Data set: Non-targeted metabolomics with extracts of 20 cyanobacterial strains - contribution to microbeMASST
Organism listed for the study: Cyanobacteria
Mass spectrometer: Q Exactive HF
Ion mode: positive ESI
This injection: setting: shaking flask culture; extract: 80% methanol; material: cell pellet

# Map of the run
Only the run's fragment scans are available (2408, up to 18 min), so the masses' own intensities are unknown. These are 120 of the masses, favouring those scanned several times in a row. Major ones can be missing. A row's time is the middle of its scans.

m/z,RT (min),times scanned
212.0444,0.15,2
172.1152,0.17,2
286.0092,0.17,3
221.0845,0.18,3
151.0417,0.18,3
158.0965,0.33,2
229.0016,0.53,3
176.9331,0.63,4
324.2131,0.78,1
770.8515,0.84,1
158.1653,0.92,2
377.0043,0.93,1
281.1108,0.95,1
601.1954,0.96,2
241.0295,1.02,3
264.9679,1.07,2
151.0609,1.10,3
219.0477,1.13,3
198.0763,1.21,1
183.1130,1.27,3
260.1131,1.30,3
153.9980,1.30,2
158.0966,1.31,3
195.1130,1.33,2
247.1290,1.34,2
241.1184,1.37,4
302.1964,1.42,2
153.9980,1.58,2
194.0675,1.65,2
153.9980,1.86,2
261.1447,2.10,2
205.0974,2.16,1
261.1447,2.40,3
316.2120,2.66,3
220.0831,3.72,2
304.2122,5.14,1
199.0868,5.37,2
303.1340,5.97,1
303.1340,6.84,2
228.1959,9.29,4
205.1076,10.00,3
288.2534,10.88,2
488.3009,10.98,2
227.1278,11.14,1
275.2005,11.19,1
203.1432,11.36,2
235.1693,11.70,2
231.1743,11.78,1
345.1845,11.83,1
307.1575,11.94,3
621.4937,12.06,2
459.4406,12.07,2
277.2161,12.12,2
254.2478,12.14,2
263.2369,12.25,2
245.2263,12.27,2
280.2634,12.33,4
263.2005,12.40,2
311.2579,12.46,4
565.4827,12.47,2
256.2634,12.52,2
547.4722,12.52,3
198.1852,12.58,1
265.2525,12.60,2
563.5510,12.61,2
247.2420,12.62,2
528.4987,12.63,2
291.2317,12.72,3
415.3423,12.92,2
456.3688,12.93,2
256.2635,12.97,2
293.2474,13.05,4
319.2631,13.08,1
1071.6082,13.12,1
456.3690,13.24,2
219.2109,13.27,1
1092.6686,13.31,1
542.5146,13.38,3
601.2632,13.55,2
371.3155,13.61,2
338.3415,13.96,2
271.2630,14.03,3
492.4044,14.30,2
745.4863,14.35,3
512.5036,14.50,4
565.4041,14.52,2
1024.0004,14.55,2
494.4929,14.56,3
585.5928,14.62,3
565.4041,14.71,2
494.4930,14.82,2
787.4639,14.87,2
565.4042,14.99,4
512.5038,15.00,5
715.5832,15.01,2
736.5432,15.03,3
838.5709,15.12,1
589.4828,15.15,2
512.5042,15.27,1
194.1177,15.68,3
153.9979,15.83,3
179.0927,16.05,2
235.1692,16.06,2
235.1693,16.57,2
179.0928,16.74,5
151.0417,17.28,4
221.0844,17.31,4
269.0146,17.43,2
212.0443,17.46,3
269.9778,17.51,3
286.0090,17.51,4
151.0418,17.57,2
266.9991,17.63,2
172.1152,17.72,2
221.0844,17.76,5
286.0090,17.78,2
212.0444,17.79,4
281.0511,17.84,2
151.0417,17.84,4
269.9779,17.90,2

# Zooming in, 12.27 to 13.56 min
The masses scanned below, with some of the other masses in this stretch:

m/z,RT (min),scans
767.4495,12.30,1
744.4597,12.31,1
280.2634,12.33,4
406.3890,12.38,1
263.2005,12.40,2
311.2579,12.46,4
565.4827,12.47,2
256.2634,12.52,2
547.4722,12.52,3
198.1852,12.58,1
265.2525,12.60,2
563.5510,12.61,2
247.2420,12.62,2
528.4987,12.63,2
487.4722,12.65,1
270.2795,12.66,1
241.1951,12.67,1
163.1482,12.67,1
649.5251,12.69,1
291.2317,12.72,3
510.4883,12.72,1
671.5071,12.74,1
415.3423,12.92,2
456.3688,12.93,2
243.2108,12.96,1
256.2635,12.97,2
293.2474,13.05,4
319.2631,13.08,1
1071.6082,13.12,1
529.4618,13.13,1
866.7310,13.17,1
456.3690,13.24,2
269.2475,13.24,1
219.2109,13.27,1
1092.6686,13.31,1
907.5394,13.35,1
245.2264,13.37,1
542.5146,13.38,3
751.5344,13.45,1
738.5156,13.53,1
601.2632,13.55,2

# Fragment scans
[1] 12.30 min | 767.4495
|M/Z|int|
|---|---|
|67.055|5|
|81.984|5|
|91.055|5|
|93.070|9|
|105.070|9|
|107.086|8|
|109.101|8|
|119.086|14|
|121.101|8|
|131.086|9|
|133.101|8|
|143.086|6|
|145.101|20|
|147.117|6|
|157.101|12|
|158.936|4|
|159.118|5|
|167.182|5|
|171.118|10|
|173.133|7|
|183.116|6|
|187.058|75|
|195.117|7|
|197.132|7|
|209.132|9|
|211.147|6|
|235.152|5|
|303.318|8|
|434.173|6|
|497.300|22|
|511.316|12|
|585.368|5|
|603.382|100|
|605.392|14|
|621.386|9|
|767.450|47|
Likely formula C46H64O8 ([M+Na]+, ion C46H64NaO8+). Confidence 0.85. Class: Prenol lipids.
Peak assignments: 767.450: C46H64NaO8+ (precursor); 603.382: C40H52NaO3+; 197.132: C15H17+; 195.117: C15H15+; 187.058: C6H12NaO5+; 173.133: C13H17+; 171.118: C13H15+; 159.118: C12H15+; 157.101: C12H13+; 147.117: C11H15+; 145.101: C11H13+; 143.086: C11H11+; 133.101: C10H13+; 131.086: C10H11+; 121.101: C9H13+; 119.086: C9H11+; 109.101: C8H13+; 107.086: C8H11+; 105.070: C8H9+; 93.070: C7H9+; 91.055: C7H7+; 67.055: C5H7+

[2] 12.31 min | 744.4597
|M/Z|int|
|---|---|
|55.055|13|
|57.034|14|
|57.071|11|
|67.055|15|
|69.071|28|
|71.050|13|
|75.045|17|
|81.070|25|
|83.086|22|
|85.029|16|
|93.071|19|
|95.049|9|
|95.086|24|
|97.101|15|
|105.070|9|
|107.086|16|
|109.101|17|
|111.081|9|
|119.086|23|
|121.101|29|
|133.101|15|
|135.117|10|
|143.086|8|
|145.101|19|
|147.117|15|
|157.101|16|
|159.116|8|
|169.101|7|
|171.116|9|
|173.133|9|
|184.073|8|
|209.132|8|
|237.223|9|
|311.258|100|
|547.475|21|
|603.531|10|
Low-mass fragments fit 173.133 C13H17+, 169.101 C13H13+, 147.117 C11H15+, 145.101 C11H13+, 143.086 C11H11+, 135.117 C10H15+, 133.101 C10H13+, 121.101 C9H13+, 119.086 C9H11+, 111.081 C7H11O+, 109.101 C8H13+, 107.086 C8H11+, 105.070 C8H9+, 97.101 C7H13+, 95.086 C7H11+, 95.049 C6H7O+, 93.071 C7H9+, 85.029 C4H5O2+, 83.086 C6H11+, 81.070 C6H9+, 75.045 C3H7O2+, 71.050 C4H7O+, 69.071 C5H9+, 67.055 C5H7+, 57.071 C4H9+, 57.034 C3H5O+, 55.055 C4H7+.

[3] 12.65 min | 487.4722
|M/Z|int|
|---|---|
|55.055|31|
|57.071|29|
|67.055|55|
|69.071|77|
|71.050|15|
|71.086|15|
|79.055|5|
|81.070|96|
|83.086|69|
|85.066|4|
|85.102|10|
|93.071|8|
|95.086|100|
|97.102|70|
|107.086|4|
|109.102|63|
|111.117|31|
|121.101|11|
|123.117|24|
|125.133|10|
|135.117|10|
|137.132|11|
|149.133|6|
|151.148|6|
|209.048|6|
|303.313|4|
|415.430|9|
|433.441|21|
Likely formula C30H62O4 ([M+H]+, ion C30H63O4+). Confidence 0.96.
Peak assignments: 433.441: C30H57O+; 415.430: C30H55+; 151.148: C11H19+; 149.133: C11H17+; 137.132: C10H17+; 135.117: C10H15+; 125.133: C9H17+; 123.117: C9H15+; 121.101: C9H13+; 111.117: C8H15+; 109.102: C8H13+; 107.086: C8H11+; 97.102: C7H13+; 95.086: C7H11+; 93.071: C7H9+; 85.102: C6H13+; 85.066: C5H9O+; 83.086: C6H11+; 81.070: C6H9+; 79.055: C6H7+; 71.086: C5H11+; 71.050: C4H7O+; 69.071: C5H9+; 67.055: C5H7+; 57.071: C4H9+; 55.055: C4H7+
Candidates for C30H62O4 [M+H]+, with the chance of each: triacontane-1,3,27,29-tetrol, CC(O)CC(O)CCCCCCCCCCCCCCCCCCCCCCCC(O)CCO (0.26); none of these (0.74)

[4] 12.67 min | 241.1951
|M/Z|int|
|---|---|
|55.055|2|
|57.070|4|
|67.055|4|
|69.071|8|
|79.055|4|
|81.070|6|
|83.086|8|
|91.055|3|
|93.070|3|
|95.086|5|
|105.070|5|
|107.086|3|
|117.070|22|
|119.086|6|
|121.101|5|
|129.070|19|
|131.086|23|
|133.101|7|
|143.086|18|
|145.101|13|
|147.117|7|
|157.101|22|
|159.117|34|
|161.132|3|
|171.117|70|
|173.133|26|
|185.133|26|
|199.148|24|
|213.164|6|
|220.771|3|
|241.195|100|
Composition C18H25+; not identified further. Confidence 1.00.
Peak assignments: 241.195: C18H25+ (precursor); 213.164: C16H21+; 199.148: C15H19+; 185.133: C14H17+; 173.133: C13H17+; 171.117: C13H15+; 161.132: C12H17+; 159.117: C12H15+; 157.101: C12H13+; 147.117: C11H15+; 145.101: C11H13+; 143.086: C11H11+; 133.101: C10H13+; 131.086: C10H11+; 129.070: C10H9+; 121.101: C9H13+; 119.086: C9H11+; 117.070: C9H9+; 107.086: C8H11+; 105.070: C8H9+; 95.086: C7H11+; 93.070: C7H9+; 83.086: C6H11+; 81.070: C6H9+; 79.055: C6H7+; 69.071: C5H9+; 67.055: C5H7+; 57.070: C4H9+

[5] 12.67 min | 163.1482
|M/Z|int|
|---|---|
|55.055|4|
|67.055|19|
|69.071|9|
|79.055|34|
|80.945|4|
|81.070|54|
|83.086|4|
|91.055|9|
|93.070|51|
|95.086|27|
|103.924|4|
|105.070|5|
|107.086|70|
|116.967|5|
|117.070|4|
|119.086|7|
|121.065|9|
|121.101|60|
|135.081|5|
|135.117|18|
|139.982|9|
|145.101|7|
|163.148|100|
Composition C12H19+; not identified further. Confidence 1.00.
Peak assignments: 163.148: C12H19+ (precursor); 135.117: C10H15+; 121.101: C9H13+; 119.086: C9H11+; 107.086: C8H11+; 105.070: C8H9+; 95.086: C7H11+; 93.070: C7H9+; 91.055: C7H7+; 83.086: C6H11+; 81.070: C6H9+; 79.055: C6H7+; 69.071: C5H9+; 67.055: C5H7+; 55.055: C4H7+

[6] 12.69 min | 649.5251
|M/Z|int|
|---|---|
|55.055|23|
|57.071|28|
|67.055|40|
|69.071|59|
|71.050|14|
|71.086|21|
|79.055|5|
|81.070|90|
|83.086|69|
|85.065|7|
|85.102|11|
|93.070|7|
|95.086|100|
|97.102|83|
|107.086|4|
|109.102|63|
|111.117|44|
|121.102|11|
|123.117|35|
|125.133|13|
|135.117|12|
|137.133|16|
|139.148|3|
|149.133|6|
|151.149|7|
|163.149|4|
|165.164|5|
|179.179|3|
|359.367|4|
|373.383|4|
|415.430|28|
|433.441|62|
Likely formula C36H72O9 ([M+H]+, ion C36H73O9+). Confidence 0.95.
Peak assignments: 165.164: C12H21+; 163.149: C12H19+; 151.149: C11H19+; 149.133: C11H17+; 137.133: C10H17+; 135.117: C10H15+; 125.133: C9H17+; 123.117: C9H15+; 121.102: C9H13+; 111.117: C8H15+; 109.102: C8H13+; 97.102: C7H13+; 95.086: C7H11+; 93.070: C7H9+; 85.102: C6H13+; 85.065: C5H9O+; 83.086: C6H11+; 81.070: C6H9+; 79.055: C6H7+; 71.086: C5H11+; 71.050: C4H7O+; 69.071: C5H9+; 67.055: C5H7+; 57.071: C4H9+; 55.055: C4H7+
Candidates for C36H72O9 [M+H]+, with the chance of each: 1-(O-glucopyranosyl)-(1,3R,27S,29R)-triacontanetetrol, CC(O)CC(O)CCCCCCCCCCCCCCCCCCCCCCCC(O)CCOC1OC(CO)C(O)C(O)C1O (0.48); none of these (0.52)

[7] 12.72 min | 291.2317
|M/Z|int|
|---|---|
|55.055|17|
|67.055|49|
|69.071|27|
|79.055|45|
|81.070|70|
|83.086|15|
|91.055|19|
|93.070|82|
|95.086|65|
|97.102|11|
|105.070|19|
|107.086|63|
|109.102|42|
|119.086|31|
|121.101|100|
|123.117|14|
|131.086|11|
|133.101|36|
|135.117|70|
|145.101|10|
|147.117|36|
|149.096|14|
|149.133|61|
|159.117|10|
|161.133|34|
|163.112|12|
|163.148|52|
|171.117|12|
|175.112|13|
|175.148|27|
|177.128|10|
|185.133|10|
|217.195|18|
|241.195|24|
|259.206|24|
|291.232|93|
Composition C19H31O2+; not identified further. Confidence 1.00. Class: Fatty Acyls.
Peak assignments: 291.232: C19H31O2+ (precursor); 259.206: C18H27O+; 241.195: C18H25+; 217.195: C16H25+; 177.128: C12H17O+; 175.148: C13H19+; 175.112: C12H15O+; 163.148: C12H19+; 163.112: C11H15O+; 161.133: C12H17+; 159.117: C12H15+; 149.133: C11H17+; 149.096: C10H13O+; 147.117: C11H15+; 145.101: C11H13+; 135.117: C10H15+; 133.101: C10H13+; 131.086: C10H11+; 123.117: C9H15+; 121.101: C9H13+; 119.086: C9H11+; 109.102: C8H13+; 107.086: C8H11+; 105.070: C8H9+; 97.102: C7H13+; 95.086: C7H11+; 93.070: C7H9+; 91.055: C7H7+; 83.086: C6H11+; 81.070: C6H9+; 79.055: C6H7+; 69.071: C5H9+; 67.055: C5H7+; 55.055: C4H7+

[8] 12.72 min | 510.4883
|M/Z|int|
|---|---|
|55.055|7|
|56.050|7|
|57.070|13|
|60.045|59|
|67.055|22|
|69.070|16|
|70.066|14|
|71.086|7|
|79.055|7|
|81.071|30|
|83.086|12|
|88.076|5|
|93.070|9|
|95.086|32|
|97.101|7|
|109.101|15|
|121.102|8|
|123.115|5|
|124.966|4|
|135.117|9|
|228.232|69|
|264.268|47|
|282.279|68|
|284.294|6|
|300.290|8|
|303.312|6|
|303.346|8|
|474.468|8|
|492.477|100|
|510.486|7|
Cer 18:1;O2/14:0, C32H63NO3, [M+H]+; ceramide by its class-specific fragments.
Peak assignments: 510.486: C32H64NO3+ (precursor); 492.477: C32H62NO2+; 474.468: C32H60NO+; 300.290: C18H38NO2+; 282.279: C18H36NO+; 228.232: C14H30NO+; 135.117: C10H15+; 121.102: C9H13+; 109.101: C8H13+; 97.101: C7H13+; 95.086: C7H11+; 93.070: C7H9+; 88.076: C4H10NO+; 83.086: C6H11+; 81.071: C6H9+; 79.055: C6H7+; 71.086: C5H11+; 70.066: C4H8N+; 69.070: C5H9+; 67.055: C5H7+; 60.045: C2H6NO+; 57.070: C4H9+; 56.050: C3H6N+; 55.055: C4H7+

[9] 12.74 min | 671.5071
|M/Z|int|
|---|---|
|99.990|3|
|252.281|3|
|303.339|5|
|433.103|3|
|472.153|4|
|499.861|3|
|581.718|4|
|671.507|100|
Elutes with scan 6, and together they fit one molecule, C36H72O9, as [M+H]+ there and [M+Na]+ here. So this ion is probably C36H72NaO9+.

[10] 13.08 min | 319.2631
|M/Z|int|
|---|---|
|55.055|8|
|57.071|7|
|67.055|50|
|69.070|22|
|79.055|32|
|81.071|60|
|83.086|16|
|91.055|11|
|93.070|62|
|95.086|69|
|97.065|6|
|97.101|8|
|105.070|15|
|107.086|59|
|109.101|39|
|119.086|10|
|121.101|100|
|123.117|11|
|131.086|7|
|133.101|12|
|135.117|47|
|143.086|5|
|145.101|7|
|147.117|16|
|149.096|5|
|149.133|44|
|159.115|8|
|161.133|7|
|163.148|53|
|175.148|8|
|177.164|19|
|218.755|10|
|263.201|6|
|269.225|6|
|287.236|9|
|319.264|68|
Tentatively the lipid FA 20:3;O methyl ester (C21H36O3, [M+H-H2O]+). Confidence 0.72.
Peak assignments: 319.264: C21H35O2+ (precursor); 263.201: C17H27O2+; 177.164: C13H21+; 175.148: C13H19+; 163.148: C12H19+; 161.133: C12H17+; 149.133: C11H17+; 149.096: C10H13O+; 147.117: C11H15+; 145.101: C11H13+; 143.086: C11H11+; 135.117: C10H15+; 133.101: C10H13+; 131.086: C10H11+; 123.117: C9H15+; 121.101: C9H13+; 119.086: C9H11+; 109.101: C8H13+; 107.086: C8H11+; 105.070: C8H9+; 97.101: C7H13+; 97.065: C6H9O+; 95.086: C7H11+; 93.070: C7H9+; 91.055: C7H7+; 83.086: C6H11+; 81.071: C6H9+; 79.055: C6H7+; 69.070: C5H9+; 67.055: C5H7+; 57.071: C4H9+; 55.055: C4H7+

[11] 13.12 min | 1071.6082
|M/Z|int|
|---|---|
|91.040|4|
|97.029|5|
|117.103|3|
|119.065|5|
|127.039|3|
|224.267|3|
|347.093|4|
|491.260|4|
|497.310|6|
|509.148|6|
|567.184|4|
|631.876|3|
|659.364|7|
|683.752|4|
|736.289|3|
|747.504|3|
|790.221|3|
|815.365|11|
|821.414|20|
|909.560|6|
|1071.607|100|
Mass differences fit C6H10O5 to 909.560, C12H20O10 to 747.504. Low-mass fragments fit 127.039 C6H7O3+, 117.103 C5H13N2O+, 97.029 C5H5O2+.

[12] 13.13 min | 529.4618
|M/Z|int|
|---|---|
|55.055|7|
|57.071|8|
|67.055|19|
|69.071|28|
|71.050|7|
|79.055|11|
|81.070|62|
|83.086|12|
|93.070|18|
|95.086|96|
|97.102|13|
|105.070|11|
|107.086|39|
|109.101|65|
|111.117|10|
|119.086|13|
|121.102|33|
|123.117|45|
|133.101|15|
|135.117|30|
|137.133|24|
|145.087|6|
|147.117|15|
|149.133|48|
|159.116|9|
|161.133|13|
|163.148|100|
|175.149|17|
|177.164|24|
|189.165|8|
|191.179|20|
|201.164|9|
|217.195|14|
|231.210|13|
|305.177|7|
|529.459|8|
Composition C35H61O3+; not identified further. Confidence 0.99.
Peak assignments: 529.459: C35H61O3+ (precursor); 231.210: C17H27+; 217.195: C16H25+; 201.164: C15H21+; 191.179: C14H23+; 189.165: C14H21+; 177.164: C13H21+; 175.149: C13H19+; 163.148: C12H19+; 161.133: C12H17+; 149.133: C11H17+; 147.117: C11H15+; 145.087: C7H13O3+; 137.133: C10H17+; 135.117: C10H15+; 133.101: C10H13+; 123.117: C9H15+; 121.102: C9H13+; 119.086: C9H11+; 111.117: C8H15+; 109.101: C8H13+; 107.086: C8H11+; 105.070: C8H9+; 97.102: C7H13+; 95.086: C7H11+; 93.070: C7H9+; 83.086: C6H11+; 81.070: C6H9+; 79.055: C6H7+; 71.050: C4H7O+; 69.071: C5H9+; 67.055: C5H7+; 57.071: C4H9+; 55.055: C4H7+

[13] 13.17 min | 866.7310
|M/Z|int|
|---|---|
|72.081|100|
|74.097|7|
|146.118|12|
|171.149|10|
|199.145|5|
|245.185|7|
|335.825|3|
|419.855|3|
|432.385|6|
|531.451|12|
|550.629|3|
Low-mass fragments fit 74.097 C4H12N+, 72.081 C4H10N+.

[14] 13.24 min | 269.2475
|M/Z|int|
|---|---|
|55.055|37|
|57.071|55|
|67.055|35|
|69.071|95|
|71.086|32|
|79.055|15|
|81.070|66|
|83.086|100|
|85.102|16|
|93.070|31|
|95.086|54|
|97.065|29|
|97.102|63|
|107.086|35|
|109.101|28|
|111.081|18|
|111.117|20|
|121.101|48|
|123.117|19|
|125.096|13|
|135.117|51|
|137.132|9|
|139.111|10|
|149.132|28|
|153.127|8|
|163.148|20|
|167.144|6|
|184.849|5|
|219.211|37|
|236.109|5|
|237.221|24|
Composition C17H33O2+; not identified further. Confidence 1.00.
Peak assignments: 219.211: C16H27+; 167.144: C11H19O+; 153.127: C10H17O+; 139.111: C9H15O+; 137.132: C10H17+; 135.117: C10H15+; 125.096: C8H13O+; 123.117: C9H15+; 121.101: C9H13+; 111.117: C8H15+; 111.081: C7H11O+; 109.101: C8H13+; 107.086: C8H11+; 97.102: C7H13+; 97.065: C6H9O+; 95.086: C7H11+; 93.070: C7H9+; 85.102: C6H13+; 83.086: C6H11+; 81.070: C6H9+; 79.055: C6H7+; 71.086: C5H11+; 69.071: C5H9+; 67.055: C5H7+; 57.071: C4H9+; 55.055: C4H7+
Candidates for C17H34O3 [M+H-H2O]+, with the chance of each: methyl 7-hydroxyhexadecanoate, CCCCCCCCCC(O)CCCCCC(=O)OC (0.07); methyl 10-hydroxyhexadecanoate, CCCCCCC(O)CCCCCCCCC(=O)OC (0.07); methyl 8-hydroxyhexadecanoate, CCCCCCCCC(O)CCCCCCC(=O)OC (0.06); methyl 6-hydroxyhexadecanoate, CCCCCCCCCCC(O)CCCCC(=O)OC (0.05); methyl 9-hydroxyhexadecanoate, CCCCCCCC(O)CCCCCCCC(=O)OC (0.03); none of these (0.72)

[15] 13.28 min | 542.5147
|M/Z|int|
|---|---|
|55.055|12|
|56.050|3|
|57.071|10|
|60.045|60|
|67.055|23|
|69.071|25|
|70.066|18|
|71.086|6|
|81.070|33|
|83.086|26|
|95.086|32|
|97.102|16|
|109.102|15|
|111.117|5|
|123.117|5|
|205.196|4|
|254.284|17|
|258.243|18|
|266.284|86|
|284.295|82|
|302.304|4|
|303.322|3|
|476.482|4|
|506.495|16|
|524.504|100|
Likely formula C33H67NO4 ([M+H]+, ion C33H68NO4+). Confidence 0.95. Class: Sphingolipids.
Peak assignments: 524.504: C33H66NO3+; 506.495: C33H64NO2+; 284.295: C18H38NO+; 266.284: C18H36N+; 258.243: C15H32NO2+; 123.117: C9H15+; 111.117: C8H15+; 109.102: C8H13+; 97.102: C7H13+; 95.086: C7H11+; 83.086: C6H11+; 81.070: C6H9+; 71.086: C5H11+; 70.066: C4H8N+; 69.071: C5H9+; 67.055: C5H7+; 60.045: C2H6NO+; 57.071: C4H9+; 55.055: C4H7+

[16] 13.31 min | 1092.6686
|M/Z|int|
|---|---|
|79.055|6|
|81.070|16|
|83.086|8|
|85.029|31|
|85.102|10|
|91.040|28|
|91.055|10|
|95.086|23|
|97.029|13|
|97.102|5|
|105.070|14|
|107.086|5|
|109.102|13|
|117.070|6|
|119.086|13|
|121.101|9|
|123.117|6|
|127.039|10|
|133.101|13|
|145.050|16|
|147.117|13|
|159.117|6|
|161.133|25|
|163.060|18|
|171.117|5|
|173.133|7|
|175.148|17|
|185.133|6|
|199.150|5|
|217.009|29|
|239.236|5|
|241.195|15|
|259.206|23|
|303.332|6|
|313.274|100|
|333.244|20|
Low-mass fragments fit 173.133 C13H17+, 171.117 C13H15+, 161.133 C12H17+, 159.117 C12H15+, 147.117 C11H15+, 133.101 C10H13+, 127.039 C6H7O3+, 123.117 C9H15+, 121.101 C9H13+, 119.086 C9H11+, 117.070 C9H9+, 109.102 C8H13+, 107.086 C8H11+, 105.070 C8H9+, 97.102 C7H13+, 97.029 C5H5O2+, 95.086 C7H11+, 91.055 C7H7+, 91.040 C3H7O3+, 85.102 C6H13+, 85.029 C4H5O2+, 83.086 C6H11+, 81.070 C6H9+, 79.055 C6H7+.

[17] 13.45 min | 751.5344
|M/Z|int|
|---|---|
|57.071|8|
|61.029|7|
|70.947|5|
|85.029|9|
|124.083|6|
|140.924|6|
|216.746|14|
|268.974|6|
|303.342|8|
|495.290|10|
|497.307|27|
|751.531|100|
Low-mass fragments fit 85.029 C4H5O2+, 61.029 C2H5O2+, 57.071 C4H9+.

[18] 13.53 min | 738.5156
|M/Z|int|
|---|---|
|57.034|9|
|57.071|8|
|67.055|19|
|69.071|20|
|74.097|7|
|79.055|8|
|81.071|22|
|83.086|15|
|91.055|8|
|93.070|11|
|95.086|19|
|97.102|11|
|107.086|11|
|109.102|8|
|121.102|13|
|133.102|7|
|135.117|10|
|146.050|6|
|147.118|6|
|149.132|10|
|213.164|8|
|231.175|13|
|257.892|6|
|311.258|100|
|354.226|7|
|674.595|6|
Best ion formula, uncertain: C41H72NO10+. Confidence 0.54.
Peak assignments: 311.258: C19H35O3+; 231.175: C16H23O+; 213.164: C16H21+; 147.118: C11H15+; 135.117: C10H15+; 133.102: C10H13+; 121.102: C9H13+; 109.102: C8H13+; 107.086: C8H11+; 97.102: C7H13+; 95.086: C7H11+; 93.070: C7H9+; 91.055: C7H7+; 83.086: C6H11+; 81.071: C6H9+; 79.055: C6H7+; 69.071: C5H9+; 67.055: C5H7+; 57.071: C4H9+; 57.034: C3H5O+

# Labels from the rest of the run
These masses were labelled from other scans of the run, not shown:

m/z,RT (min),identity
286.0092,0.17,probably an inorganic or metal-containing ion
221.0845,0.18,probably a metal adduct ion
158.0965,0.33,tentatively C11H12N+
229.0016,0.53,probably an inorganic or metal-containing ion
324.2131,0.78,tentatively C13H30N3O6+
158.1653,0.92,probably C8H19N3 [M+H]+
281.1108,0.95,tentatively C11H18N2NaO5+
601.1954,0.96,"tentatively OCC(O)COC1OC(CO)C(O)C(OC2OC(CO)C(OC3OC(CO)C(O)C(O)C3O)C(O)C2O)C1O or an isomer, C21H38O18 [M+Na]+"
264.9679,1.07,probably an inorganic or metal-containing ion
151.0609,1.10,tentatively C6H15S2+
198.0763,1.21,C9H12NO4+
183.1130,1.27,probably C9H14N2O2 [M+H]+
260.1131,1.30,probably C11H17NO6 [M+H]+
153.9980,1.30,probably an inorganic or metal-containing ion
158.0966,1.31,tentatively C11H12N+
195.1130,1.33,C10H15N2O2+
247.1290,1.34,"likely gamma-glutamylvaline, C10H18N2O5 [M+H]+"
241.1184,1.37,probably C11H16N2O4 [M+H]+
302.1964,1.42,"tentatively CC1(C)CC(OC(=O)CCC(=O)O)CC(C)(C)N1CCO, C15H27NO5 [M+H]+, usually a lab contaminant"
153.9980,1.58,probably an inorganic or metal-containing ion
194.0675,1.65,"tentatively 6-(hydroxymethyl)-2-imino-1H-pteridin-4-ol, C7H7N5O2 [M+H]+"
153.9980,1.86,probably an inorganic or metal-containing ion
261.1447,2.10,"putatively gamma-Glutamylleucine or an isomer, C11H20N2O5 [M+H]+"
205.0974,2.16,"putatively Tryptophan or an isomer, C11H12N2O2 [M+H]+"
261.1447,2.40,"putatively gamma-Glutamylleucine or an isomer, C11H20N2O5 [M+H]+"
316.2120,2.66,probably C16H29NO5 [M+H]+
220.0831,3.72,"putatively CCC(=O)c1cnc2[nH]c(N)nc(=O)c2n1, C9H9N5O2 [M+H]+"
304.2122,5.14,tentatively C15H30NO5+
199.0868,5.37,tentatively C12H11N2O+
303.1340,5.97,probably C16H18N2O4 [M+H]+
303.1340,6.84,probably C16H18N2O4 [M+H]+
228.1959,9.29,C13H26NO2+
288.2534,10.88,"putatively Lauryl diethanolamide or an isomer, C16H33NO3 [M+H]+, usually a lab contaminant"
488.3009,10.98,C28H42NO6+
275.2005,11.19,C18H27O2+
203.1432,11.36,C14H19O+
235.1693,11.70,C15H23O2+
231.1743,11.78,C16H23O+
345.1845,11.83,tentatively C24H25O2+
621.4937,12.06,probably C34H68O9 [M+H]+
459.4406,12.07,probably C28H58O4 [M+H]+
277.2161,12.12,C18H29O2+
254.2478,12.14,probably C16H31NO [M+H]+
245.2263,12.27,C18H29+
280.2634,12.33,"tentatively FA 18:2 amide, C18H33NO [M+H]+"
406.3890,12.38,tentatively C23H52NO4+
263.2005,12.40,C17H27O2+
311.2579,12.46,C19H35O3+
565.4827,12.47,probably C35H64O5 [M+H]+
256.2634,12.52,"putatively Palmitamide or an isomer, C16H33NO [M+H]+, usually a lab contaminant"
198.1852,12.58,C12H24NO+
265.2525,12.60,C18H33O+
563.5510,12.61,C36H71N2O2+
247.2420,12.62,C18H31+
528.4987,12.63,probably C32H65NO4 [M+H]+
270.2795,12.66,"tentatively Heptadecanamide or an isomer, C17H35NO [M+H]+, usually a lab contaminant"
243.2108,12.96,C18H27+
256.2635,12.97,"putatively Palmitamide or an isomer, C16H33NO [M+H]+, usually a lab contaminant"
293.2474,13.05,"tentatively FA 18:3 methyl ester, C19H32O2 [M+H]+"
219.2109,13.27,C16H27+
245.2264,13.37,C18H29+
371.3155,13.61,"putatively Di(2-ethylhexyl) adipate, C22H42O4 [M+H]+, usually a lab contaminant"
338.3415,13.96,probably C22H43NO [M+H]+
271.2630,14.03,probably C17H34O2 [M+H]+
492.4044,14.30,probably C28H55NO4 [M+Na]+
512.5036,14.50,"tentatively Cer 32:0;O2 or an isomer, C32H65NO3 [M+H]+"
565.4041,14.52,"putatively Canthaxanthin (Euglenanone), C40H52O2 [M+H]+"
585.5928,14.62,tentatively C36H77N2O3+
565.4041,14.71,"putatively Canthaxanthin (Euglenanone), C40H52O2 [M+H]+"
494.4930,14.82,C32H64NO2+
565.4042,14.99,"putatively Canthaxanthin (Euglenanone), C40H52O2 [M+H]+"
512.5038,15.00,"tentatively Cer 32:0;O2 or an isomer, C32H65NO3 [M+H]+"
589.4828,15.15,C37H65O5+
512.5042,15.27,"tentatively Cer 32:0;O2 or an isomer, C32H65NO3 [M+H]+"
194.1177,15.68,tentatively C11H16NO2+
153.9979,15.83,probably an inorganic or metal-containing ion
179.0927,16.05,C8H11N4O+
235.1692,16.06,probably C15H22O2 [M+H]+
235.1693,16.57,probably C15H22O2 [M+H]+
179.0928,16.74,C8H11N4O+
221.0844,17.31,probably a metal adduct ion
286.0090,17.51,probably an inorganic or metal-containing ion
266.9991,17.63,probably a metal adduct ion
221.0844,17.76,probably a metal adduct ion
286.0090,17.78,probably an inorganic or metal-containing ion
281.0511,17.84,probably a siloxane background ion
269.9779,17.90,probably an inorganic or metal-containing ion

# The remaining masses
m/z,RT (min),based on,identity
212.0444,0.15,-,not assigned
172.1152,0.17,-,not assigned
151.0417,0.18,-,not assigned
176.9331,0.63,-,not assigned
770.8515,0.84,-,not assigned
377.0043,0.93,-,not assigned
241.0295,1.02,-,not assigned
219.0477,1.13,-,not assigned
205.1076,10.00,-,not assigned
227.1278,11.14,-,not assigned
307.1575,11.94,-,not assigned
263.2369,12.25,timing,probably [M+H-NH3]+ of the molecule that gives 280.2634 (tentatively FA 18:2 amide)
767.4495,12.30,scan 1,probably C46H64O8 [M+Na]+
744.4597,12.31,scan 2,not assigned
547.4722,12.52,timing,probably [M+H-H2O]+ of the molecule that gives 565.4827 (C35H64O5)
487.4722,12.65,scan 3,probably C30H62O4 [M+H]+
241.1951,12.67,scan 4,C18H25+
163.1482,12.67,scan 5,C12H19+
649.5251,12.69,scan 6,probably C36H72O9 [M+H]+
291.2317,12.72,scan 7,C19H31O2+
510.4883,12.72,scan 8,"Cer 18:1;O2/14:0, C32H63NO3 [M+H]+"
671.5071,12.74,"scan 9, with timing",probably [M+Na]+ of the molecule that gives 649.5251 (C36H72O9)
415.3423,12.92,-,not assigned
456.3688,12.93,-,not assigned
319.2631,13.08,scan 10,"tentatively FA 20:3;O methyl ester, C21H36O3 [M+H-H2O]+"
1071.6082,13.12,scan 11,not assigned
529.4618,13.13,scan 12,C35H61O3+
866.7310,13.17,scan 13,not assigned
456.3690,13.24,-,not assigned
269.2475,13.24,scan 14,C17H33O2+
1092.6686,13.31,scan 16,not assigned
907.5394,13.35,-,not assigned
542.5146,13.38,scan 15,probably C33H67NO4 [M+H]+
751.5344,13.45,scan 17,not assigned
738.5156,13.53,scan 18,tentatively C41H72NO10+
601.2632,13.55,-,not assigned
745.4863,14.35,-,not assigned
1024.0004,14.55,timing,probably [2M+H]+ of the molecule that gives 512.5036 (tentatively Cer 32:0;O2 or an isomer)
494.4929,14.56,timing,probably [M+H-H2O]+ of the molecule that gives 512.5036 (tentatively Cer 32:0;O2 or an isomer)
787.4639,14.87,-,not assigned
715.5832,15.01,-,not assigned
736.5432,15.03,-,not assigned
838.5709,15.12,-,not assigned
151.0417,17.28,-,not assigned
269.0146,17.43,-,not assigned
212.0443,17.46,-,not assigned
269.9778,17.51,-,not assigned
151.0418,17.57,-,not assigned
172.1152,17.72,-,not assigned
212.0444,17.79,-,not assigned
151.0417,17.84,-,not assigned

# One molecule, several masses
- At 12.33 min, 2 masses probably come from one molecule, tentatively FA 18:2 amide (C18H33NO): 280.2634 [M+H]+ and 263.2369 [M+H-NH3]+.
- At 12.47 min, 2 masses probably come from one molecule, C35H64O5: 565.4827 [M+H]+ and 547.4722 [M+H-H2O]+.
- At 12.69 min, 2 masses probably come from one molecule, C36H72O9: 649.5251 [M+H]+ and 671.5071 [M+Na]+.
- At 14.50 min, 3 masses probably come from one molecule, tentatively Cer 32:0;O2 or an isomer (C32H65NO3): 512.5036 [M+H]+, 494.4929 [M+H-H2O]+ and 1024.0004 [2M+H]+.